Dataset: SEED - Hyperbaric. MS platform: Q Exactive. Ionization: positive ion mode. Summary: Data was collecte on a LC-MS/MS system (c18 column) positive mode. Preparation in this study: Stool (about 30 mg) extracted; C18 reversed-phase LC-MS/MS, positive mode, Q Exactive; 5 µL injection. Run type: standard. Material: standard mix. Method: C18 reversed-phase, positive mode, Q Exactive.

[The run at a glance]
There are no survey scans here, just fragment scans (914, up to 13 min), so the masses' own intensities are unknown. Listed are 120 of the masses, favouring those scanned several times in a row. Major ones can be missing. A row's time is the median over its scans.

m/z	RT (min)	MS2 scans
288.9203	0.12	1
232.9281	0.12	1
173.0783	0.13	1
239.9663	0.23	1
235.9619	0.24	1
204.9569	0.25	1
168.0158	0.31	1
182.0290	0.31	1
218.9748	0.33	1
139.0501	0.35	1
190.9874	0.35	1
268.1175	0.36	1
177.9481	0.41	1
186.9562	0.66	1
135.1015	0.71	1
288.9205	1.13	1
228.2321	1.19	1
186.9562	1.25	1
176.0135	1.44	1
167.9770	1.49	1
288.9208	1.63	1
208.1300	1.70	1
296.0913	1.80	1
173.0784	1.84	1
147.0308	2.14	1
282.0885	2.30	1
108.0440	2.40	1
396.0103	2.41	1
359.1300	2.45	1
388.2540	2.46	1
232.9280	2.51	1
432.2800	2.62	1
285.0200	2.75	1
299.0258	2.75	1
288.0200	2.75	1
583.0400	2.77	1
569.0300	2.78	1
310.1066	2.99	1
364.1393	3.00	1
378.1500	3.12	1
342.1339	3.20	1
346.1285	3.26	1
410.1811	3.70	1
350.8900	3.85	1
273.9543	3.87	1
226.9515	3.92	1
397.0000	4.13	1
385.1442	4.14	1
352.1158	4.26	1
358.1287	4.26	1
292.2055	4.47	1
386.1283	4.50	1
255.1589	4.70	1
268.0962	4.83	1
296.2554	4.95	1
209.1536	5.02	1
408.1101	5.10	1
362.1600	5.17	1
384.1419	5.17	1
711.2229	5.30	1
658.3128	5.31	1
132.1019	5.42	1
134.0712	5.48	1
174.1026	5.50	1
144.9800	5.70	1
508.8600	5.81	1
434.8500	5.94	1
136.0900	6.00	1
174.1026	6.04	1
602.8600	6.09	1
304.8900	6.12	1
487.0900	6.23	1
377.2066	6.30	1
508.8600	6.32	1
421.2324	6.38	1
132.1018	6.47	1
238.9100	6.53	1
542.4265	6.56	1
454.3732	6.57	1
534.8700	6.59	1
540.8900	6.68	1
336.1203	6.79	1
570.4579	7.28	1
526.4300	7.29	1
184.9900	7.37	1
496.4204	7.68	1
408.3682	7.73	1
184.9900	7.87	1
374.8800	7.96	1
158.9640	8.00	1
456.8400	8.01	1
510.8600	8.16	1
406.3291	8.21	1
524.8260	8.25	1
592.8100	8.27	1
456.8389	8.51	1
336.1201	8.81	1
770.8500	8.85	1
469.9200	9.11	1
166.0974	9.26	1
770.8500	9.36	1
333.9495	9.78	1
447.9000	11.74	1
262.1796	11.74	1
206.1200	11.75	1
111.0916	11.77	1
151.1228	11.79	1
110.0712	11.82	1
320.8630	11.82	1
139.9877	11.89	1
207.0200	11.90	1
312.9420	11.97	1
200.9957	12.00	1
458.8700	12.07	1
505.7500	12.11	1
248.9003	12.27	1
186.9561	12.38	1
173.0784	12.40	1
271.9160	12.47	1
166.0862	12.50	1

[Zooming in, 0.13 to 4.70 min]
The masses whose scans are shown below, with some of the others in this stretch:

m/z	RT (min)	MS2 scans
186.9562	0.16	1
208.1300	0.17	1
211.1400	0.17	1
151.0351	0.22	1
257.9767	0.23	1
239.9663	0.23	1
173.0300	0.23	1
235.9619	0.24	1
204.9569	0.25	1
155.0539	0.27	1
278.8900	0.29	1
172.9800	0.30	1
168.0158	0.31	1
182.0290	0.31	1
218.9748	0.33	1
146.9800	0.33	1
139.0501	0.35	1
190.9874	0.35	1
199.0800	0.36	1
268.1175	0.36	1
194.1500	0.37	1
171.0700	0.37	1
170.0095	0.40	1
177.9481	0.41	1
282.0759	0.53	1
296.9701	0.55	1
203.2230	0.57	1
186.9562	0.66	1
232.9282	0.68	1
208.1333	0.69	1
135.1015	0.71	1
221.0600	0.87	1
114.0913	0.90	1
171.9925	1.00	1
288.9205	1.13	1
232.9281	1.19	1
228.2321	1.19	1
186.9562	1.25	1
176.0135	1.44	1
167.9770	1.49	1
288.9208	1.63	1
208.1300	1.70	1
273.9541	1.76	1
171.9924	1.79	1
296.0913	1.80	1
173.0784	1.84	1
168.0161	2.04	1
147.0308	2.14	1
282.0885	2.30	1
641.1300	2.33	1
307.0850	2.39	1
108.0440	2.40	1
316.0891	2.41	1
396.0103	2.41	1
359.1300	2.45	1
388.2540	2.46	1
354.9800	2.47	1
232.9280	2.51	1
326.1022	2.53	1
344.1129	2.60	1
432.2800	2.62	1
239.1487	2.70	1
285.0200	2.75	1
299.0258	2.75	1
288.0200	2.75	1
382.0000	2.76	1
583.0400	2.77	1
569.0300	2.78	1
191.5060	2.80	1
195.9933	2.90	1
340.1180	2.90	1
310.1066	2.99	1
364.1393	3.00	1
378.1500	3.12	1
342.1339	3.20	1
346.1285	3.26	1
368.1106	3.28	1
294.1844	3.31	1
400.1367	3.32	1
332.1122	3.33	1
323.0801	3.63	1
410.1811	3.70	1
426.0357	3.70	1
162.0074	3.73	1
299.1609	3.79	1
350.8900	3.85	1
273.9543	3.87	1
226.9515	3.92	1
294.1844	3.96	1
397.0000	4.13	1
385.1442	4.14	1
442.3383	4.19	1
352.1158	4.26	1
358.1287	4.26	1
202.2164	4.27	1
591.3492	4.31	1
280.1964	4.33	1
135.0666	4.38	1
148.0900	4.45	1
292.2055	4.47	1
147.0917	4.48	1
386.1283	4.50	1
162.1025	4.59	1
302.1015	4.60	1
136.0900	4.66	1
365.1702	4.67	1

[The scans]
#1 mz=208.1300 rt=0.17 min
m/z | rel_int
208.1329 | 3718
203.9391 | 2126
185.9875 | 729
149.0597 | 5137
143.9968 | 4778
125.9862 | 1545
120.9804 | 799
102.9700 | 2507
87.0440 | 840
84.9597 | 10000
Not annotated.

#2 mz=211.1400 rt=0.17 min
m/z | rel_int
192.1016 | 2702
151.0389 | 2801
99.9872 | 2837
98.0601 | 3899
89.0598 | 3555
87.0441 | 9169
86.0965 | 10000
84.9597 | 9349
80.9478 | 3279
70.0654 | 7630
No confident match or formula.

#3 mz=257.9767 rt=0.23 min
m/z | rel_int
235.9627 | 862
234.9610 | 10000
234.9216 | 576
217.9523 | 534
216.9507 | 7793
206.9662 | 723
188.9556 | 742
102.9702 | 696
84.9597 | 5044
Likely inorganic or metal-containing ion. Estimated probability 0.80.

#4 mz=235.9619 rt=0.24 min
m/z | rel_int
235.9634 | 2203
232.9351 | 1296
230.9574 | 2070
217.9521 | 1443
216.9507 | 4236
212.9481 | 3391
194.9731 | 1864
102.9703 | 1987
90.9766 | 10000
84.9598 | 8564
Likely inorganic or metal-containing ion. Estimated probability 0.80.

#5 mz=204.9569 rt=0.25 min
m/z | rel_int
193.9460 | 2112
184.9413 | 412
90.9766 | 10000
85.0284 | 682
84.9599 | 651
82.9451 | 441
Likely inorganic or metal-containing ion. Estimated probability 0.80.

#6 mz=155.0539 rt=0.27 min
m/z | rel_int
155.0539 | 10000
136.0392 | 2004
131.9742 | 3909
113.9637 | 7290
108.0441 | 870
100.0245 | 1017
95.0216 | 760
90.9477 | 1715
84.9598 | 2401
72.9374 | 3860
Likely inorganic or metal-containing ion. Estimated probability 0.80.

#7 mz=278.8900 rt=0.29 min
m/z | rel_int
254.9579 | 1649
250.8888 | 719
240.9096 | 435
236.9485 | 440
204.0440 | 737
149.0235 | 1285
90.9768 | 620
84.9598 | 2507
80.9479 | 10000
Likely inorganic or metal-containing ion. Estimated probability 0.80.

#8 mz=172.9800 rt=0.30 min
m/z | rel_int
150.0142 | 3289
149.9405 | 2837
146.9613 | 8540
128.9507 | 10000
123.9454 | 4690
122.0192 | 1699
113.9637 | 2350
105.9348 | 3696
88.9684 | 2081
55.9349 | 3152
Likely inorganic or metal-containing ion. Estimated probability 0.80.

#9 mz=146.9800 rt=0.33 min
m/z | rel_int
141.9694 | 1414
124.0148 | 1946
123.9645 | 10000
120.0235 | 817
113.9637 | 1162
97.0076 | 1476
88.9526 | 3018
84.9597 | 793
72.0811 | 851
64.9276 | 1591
Not annotated.

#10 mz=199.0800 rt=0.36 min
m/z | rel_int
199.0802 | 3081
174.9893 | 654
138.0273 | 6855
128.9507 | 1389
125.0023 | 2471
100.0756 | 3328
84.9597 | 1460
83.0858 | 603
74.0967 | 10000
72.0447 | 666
Unknown.

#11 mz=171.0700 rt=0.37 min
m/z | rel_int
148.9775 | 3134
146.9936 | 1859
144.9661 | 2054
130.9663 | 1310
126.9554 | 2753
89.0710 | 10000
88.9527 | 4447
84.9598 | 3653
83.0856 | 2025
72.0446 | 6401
Not annotated.

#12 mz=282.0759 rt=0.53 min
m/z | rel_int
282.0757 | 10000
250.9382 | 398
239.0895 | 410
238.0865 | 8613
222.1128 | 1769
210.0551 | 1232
Ranked ion formulas (unconfirmed): C16H12NO4+, score 0.73. Under C16H12NO4+: peaks explained: 238.0865 C15H12NO2+, 210.0551 C13H8NO2+. Neutral losses: CO2 to 238.0865.

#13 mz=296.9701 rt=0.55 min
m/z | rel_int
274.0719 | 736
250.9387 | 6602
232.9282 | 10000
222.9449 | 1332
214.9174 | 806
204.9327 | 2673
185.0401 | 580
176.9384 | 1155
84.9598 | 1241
Likely inorganic or metal-containing ion. Estimated probability 0.80.

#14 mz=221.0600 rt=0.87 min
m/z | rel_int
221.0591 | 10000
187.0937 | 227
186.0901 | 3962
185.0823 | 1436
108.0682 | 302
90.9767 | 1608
C10H10ClN4+; most likely C10H9ClN4 as [M+H]+. No structure assigned. Estimated probability 0.87.
Structure candidates for C10H9ClN4 [M+H]+, most likely first: 4-N-(6-chloropyridazin-3-yl)benzene-1,4-diamine, Nc1ccc(Nc2ccc(Cl)nn2)cc1 (7%); Nc1ccc(Nc2nccc(Cl)n2)cc1 (in silico) (6%); 4-N-(5-chloropyrimidin-2-yl)benzene-1,4-diamine, Nc1ccc(Nc2ncc(Cl)cn2)cc1 (6%); something else (81%)
Annotated peaks: 221.0591 C10H10ClN4+ precursor; 186.0901 C10H10N4+•; 185.0823 C10H9N4+ (loss of HCl)

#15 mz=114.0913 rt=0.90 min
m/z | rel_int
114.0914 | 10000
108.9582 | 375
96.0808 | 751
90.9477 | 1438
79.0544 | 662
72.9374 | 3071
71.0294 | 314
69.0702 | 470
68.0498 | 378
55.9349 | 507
C6H12NO+; most likely C6H11NO as [M+H]+. No structure assigned.

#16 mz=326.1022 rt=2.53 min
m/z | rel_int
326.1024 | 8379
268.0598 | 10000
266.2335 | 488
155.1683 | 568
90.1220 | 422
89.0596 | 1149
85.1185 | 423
Ion formula probably C18H16NO5+. Estimated probability 0.51.
Annotated peaks: 326.1024 C18H16NO5+ precursor; 268.0598 C15H10NO4+ (loss of C3H6O)

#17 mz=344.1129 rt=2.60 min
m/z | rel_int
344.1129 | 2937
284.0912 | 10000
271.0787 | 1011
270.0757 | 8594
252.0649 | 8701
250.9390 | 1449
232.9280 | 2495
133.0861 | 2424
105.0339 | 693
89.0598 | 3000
Ion formula probably C18H18NO6+. Estimated probability 0.51.
Annotated peaks: 344.1129 C18H18NO6+ precursor; 284.0912 C16H14NO4+ (loss of C2H4O2); 270.0757 C15H12NO4+ (loss of C3H6O2); 252.0649 C15H10NO3+ (loss of C3H8O3); 105.0339 C7H5O+; 89.0598 C4H9O2+

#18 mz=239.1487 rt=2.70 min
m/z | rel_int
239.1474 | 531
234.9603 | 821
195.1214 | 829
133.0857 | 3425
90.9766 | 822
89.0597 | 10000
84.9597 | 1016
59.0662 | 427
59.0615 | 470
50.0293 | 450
Likely pentaethylene glycol, OCCOCCOCCOCCOCCO or a close isomer (C10H22O6, [M+H]+). Estimated probability 0.81. Class: Organooxygen compounds.
Structure candidates for C10H22O6 [M+H]+, most likely first: pentaethylene glycol, OCCOCCOCCOCCOCCO (42%); something else (58%)
Annotated peaks: 239.1474 C10H23O6+ precursor; 133.0857 C6H13O3+ (loss of C4H10O3); 89.0597 C4H9O2+ (loss of C6H14O4)

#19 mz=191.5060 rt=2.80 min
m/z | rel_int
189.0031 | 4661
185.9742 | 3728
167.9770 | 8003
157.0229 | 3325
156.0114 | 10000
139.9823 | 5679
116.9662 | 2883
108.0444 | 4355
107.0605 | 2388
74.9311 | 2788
Unassigned.

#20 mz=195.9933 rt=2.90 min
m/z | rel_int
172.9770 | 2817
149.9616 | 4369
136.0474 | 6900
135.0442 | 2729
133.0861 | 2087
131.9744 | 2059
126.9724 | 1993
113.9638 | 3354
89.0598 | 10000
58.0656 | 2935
Likely inorganic or metal-containing ion. Estimated probability 0.80.

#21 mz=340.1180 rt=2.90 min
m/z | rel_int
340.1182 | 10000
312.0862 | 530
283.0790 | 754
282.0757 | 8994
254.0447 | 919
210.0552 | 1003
Ion formula probably C19H18NO5+. Estimated probability 0.73.
Annotated peaks: 340.1182 C19H18NO5+ precursor; 312.0862 C17H14NO5+ (loss of C2H4); 282.0757 C16H12NO4+ (loss of C3H6O); 254.0447 C14H8NO4+ (loss of C5H10O); 210.0552 C13H8NO2+ (loss of C6H10O3)

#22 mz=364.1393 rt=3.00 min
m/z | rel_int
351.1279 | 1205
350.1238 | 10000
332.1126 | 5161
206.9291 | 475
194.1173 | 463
Ranked ion formulas (unconfirmed): C18H22NO7+, score 0.74. Under C18H22NO7+: fragment formulas: 350.1238 C17H20NO7+, 332.1126 C17H18NO6+, 194.1173 C11H16NO2+. Neutral losses: CH4O to 332.1126.

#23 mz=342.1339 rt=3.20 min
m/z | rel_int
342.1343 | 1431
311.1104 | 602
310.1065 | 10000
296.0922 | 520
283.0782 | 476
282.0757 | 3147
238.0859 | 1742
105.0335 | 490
Ion formula probably C19H20NO5+. Estimated probability 0.60.
Annotated peaks: 342.1343 C19H20NO5+ precursor; 310.1065 C18H16NO4+ (loss of CH4O); 296.0922 C17H14NO4+ (loss of C2H6O); 282.0757 C16H12NO4+ (loss of C3H8O); 238.0859 C15H12NO2+ (loss of C4H8O3); 105.0335 C7H5O+

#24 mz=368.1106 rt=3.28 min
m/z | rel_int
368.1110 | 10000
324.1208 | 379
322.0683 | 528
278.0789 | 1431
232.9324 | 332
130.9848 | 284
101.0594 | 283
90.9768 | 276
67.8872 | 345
Ranked ion formulas (unconfirmed): C18H19NNaO6+, score 0.17. Neutral losses: CO2 to 324.1208, C2H6O to 322.0683.

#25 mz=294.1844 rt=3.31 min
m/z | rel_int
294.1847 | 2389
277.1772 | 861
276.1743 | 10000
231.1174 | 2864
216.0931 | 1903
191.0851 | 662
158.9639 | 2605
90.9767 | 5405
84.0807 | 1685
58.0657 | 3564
Tentatively E-10-Hydroxyamitriptyline, CN(C)CCC=C1c2ccccc2CC(O)c2ccccc21 (C20H23NO, [M+H]+). Estimated probability 0.69. Class: Dibenzocycloheptenes.
Structure candidates for C20H23NO [M+H]+, most likely first: E-10-Hydroxyamitriptyline, CN(C)CCC=C1c2ccccc2CC(O)c2ccccc21 (69%); CN(C)CCCC1(O)c2ccccc2C=Cc2ccccc21 (5%); something else (26%)
Annotated peaks: 294.1847 C20H24NO+ precursor; 276.1743 C20H22N+ (loss of H2O); 231.1174 C18H15+; 216.0931 C17H12+•; 191.0851 C15H11+ (loss of C5H13NO); 84.0807 C5H10N+; 58.0657 C3H8N+

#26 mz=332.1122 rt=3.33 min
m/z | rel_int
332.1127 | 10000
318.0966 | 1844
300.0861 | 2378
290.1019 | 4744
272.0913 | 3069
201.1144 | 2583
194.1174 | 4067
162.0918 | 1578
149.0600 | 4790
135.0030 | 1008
Ranked ion formulas (unconfirmed): C17H18NO6+, score 0.87. If right, neutral C17H17NO6, [M+H]+. Under C17H18NO6+: assigned ions: 318.0966 C16H16NO6+, 300.0861 C16H14NO5+, 290.1019 C15H16NO5+, 272.0913 C15H14NO4+, 162.0918 C10H12NO+, 149.0600 C9H9O2+. Neutral losses: CH4O to 300.0861, C2H2O to 290.1019, C2H4O2 to 272.0913.

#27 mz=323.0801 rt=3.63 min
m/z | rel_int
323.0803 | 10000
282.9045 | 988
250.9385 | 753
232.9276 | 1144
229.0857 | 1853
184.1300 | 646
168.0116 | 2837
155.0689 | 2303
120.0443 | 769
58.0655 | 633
Ranked ion formulas (unconfirmed): C13H15N4O4S+, score 0.16.

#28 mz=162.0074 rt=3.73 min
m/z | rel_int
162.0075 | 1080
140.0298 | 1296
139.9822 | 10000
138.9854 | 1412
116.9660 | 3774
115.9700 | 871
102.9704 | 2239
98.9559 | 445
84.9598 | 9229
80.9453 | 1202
Likely inorganic or metal-containing ion. Estimated probability 0.80.

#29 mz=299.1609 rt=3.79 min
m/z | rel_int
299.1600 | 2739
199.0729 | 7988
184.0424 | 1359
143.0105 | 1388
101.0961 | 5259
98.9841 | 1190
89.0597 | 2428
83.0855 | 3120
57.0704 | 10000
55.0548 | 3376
[M+H]+ of C12H27O6P, probably Bis(2-butoxyethyl) hydrogen phosphate, CCCCOCCOP(=O)(O)OCCOCCCC. Estimated probability 0.72.
Structure candidates for C12H27O6P [M+H]+, most likely first: Bis(2-butoxyethyl) hydrogen phosphate, CCCCOCCOP(=O)(O)OCCOCCCC (72%); something else (28%)
Annotated peaks: 299.1600 C12H28O6P+ precursor; 199.0729 C6H16O5P+ (*OP(=O)(O)OCCOCCCC); 143.0105 C2H8O5P+ (loss of C10H20O); 101.0961 C6H13O+ (*CCOCCCC); 98.9841 H4O4P+; 89.0597 C4H9O2+; 83.0855 C6H11+; 57.0704 C4H9+ (*CCCC); 55.0548 C4H7+

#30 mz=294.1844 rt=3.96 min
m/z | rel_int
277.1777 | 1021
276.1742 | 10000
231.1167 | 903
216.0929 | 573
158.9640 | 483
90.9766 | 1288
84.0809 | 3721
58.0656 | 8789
Tentatively E-10-Hydroxyamitriptyline, CN(C)CCC=C1c2ccccc2CC(O)c2ccccc21 (C20H23NO, [M+H]+). Estimated probability 0.70. Class: Dibenzocycloheptenes.
Structure candidates for C20H23NO [M+H]+, most likely first: E-10-Hydroxyamitriptyline, CN(C)CCC=C1c2ccccc2CC(O)c2ccccc21 (70%); CN(C)CCCC1(O)c2ccccc2C=Cc2ccccc21 (7%); something else (23%)
Annotated peaks: 276.1742 C20H22N+ (loss of H2O); 231.1167 C18H15+; 84.0809 C5H10N+; 58.0656 C3H8N+

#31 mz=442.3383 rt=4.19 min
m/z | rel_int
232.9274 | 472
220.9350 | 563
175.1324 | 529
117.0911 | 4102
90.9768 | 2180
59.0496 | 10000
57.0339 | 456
Tentatively PPG (7), CC(O)COC(C)COC(C)COC(C)COC(C)COC(C)COC(C)CO (C21H44O8, [M+NH4]+). Estimated probability 0.66. Class: Organooxygen compounds.
Structure candidates for C21H44O8 [M+NH4]+, most likely first: PPG (7), CC(O)COC(C)COC(C)COC(C)COC(C)COC(C)COC(C)CO (66%); CC(O)COCC(C)OCC(C)OCC(C)OCC(C)OCC(C)OCC(C)O (6%); something else (28%)
Annotated peaks: 175.1324 C9H19O3+; 117.0911 C6H13O2+; 59.0496 C3H7O+; 57.0339 C3H5O+

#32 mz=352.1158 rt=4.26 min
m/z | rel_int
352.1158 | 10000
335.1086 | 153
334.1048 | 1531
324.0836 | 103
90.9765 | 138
C18H19NNaO5+; most likely C18H19NO5 as [M+Na]+. No structure assigned. Estimated probability 0.74.
Annotated peaks: 352.1158 C18H19NNaO5+ precursor; 334.1048 C18H17NNaO4+ (loss of H2O); 324.0836 C16H15NNaO5+ (loss of C2H4)

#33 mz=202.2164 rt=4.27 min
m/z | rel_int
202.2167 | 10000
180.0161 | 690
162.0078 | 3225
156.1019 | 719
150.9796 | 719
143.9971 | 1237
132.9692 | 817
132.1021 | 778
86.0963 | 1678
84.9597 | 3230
Ion formula probably C12H28NO+.

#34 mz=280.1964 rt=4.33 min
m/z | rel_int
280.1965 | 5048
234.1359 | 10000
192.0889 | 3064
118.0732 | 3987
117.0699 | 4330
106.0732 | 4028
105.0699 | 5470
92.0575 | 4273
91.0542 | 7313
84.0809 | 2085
Unknown.

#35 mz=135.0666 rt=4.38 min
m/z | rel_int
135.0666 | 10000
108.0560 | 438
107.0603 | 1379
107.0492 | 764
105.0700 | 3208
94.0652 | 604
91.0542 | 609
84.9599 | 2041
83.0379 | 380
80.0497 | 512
Ion formula probably C6H7N4+.

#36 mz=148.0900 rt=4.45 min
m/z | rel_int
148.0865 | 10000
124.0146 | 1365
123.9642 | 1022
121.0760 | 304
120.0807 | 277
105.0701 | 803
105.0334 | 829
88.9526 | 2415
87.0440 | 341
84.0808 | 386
Not annotated.

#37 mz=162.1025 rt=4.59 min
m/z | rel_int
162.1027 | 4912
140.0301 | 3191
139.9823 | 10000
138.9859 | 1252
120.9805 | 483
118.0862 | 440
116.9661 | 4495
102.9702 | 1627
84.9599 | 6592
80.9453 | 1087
Likely inorganic or metal-containing ion. Estimated probability 0.80.

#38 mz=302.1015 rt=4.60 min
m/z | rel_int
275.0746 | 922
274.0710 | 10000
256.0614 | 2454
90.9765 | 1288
Ion formula probably C16H16NO5+. Estimated probability 0.82.
Structure candidates for C16H15NO5 [M+H]+, most likely first: CCOC(=O)c1cn2c(cc1=O)-c1cc(O)c(O)cc1CC2 (7%); CCOC(=O)c1cn2c3c(cc(OC)cc3c1=O)C(=O)CC2 (7%); something else (86%)
Annotated peaks: 274.0710 C14H12NO5+ (loss of C2H4); 256.0614 C14H10NO4+ (loss of C2H6O)

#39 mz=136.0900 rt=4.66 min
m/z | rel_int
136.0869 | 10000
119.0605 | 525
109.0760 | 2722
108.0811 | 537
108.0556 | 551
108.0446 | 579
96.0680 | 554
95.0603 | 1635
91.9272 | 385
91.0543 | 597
No annotation.

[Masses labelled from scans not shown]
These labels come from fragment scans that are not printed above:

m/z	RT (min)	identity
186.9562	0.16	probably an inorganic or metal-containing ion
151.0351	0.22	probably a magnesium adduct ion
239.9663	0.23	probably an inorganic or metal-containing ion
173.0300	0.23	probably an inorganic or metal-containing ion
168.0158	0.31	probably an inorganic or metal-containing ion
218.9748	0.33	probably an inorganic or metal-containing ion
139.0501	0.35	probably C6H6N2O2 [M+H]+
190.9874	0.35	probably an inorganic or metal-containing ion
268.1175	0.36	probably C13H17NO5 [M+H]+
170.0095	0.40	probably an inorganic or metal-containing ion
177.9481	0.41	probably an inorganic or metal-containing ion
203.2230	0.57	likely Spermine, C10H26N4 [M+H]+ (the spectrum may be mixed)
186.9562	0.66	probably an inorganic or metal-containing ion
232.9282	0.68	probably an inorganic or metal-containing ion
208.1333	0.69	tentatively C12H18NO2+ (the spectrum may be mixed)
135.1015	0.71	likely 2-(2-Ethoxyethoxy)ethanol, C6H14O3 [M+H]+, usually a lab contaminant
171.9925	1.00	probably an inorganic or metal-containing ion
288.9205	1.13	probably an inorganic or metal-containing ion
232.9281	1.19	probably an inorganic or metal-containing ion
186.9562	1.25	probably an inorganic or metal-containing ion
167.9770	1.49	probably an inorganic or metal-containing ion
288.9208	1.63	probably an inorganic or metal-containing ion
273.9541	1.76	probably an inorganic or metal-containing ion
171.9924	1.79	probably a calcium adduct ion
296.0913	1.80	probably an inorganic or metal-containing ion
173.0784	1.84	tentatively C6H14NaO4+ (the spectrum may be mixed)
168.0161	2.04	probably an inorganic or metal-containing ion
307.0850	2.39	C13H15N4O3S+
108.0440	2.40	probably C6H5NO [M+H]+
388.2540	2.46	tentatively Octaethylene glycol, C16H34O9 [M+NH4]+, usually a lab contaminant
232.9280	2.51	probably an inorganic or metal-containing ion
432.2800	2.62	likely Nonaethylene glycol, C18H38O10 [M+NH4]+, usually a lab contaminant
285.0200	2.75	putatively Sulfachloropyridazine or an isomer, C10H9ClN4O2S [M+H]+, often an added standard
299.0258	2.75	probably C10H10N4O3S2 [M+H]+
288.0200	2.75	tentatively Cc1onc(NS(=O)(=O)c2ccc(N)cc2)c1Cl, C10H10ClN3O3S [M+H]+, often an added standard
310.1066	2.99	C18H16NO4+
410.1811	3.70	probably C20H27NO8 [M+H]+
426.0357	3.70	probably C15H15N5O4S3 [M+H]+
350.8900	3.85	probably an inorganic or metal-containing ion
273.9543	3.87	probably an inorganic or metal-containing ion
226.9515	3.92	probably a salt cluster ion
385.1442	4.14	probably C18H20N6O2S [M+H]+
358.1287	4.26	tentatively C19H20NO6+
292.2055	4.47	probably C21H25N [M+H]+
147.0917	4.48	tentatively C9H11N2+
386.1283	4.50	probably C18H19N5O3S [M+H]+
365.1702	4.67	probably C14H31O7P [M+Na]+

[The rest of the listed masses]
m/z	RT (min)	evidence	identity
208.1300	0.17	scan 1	unlabelled
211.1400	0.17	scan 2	unlabelled
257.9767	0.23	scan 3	probably an inorganic or metal-containing ion
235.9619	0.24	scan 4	probably an inorganic or metal-containing ion
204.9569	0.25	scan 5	probably an inorganic or metal-containing ion
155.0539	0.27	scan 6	probably an inorganic or metal-containing ion
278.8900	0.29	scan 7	probably an inorganic or metal-containing ion
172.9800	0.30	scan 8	probably an inorganic or metal-containing ion
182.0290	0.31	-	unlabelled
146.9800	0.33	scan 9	unlabelled
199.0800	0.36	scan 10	unlabelled
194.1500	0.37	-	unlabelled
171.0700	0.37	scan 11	unlabelled
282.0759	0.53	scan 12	unlabelled
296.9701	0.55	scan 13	probably an inorganic or metal-containing ion
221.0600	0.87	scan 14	probably C10H9ClN4 [M+H]+
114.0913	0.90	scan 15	probably C6H11NO [M+H]+
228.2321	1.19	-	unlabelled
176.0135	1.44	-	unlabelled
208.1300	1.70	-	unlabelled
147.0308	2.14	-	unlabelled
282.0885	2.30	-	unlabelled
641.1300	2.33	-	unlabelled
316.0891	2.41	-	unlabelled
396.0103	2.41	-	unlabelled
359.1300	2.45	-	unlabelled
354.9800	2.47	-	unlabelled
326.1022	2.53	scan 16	tentatively C18H16NO5+
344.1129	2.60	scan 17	tentatively C18H18NO6+
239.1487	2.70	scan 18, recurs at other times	likely pentaethylene glycol or an isomer, C10H22O6 [M+H]+, usually a lab contaminant (perhaps background, or a peak's tail)
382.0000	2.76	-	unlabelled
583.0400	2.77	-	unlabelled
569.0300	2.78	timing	probably [2M+H]+ of the molecule that gives 285.0200 (putatively Sulfachloropyridazine or an isomer), often an added standard
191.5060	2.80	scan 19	unlabelled
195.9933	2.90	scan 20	probably an inorganic or metal-containing ion
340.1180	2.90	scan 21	tentatively C19H18NO5+
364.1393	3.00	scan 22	unlabelled
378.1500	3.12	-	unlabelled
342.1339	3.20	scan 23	tentatively C19H20NO5+
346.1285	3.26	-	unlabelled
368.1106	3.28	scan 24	unlabelled
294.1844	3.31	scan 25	tentatively E-10-Hydroxyamitriptyline, C20H23NO [M+H]+
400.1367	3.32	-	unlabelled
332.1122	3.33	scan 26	unlabelled
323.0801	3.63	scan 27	unlabelled
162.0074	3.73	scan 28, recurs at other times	probably an inorganic or metal-containing ion (perhaps background, or a peak's tail)
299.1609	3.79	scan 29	likely Bis(2-butoxyethyl) hydrogen phosphate, C12H27O6P [M+H]+, usually a lab contaminant
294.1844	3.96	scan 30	tentatively E-10-Hydroxyamitriptyline, C20H23NO [M+H]+
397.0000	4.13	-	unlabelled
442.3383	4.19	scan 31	tentatively PPG (7), C21H44O8 [M+NH4]+, usually a lab contaminant
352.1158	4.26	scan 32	probably C18H19NO5 [M+Na]+
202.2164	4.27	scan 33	tentatively C12H28NO+
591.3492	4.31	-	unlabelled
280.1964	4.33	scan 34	unlabelled
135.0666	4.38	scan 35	tentatively C6H7N4+
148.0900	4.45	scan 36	unlabelled
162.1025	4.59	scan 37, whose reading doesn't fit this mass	unlabelled
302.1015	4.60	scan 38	tentatively C16H16NO5+
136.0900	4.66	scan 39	unlabelled

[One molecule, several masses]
- At 2.75 min, 2 masses probably come from one molecule, putatively Sulfachloropyridazine or an isomer (C10H9ClN4O2S), often an added standard: 285.0200 [M+H]+ and 569.0300 [2M+H]+.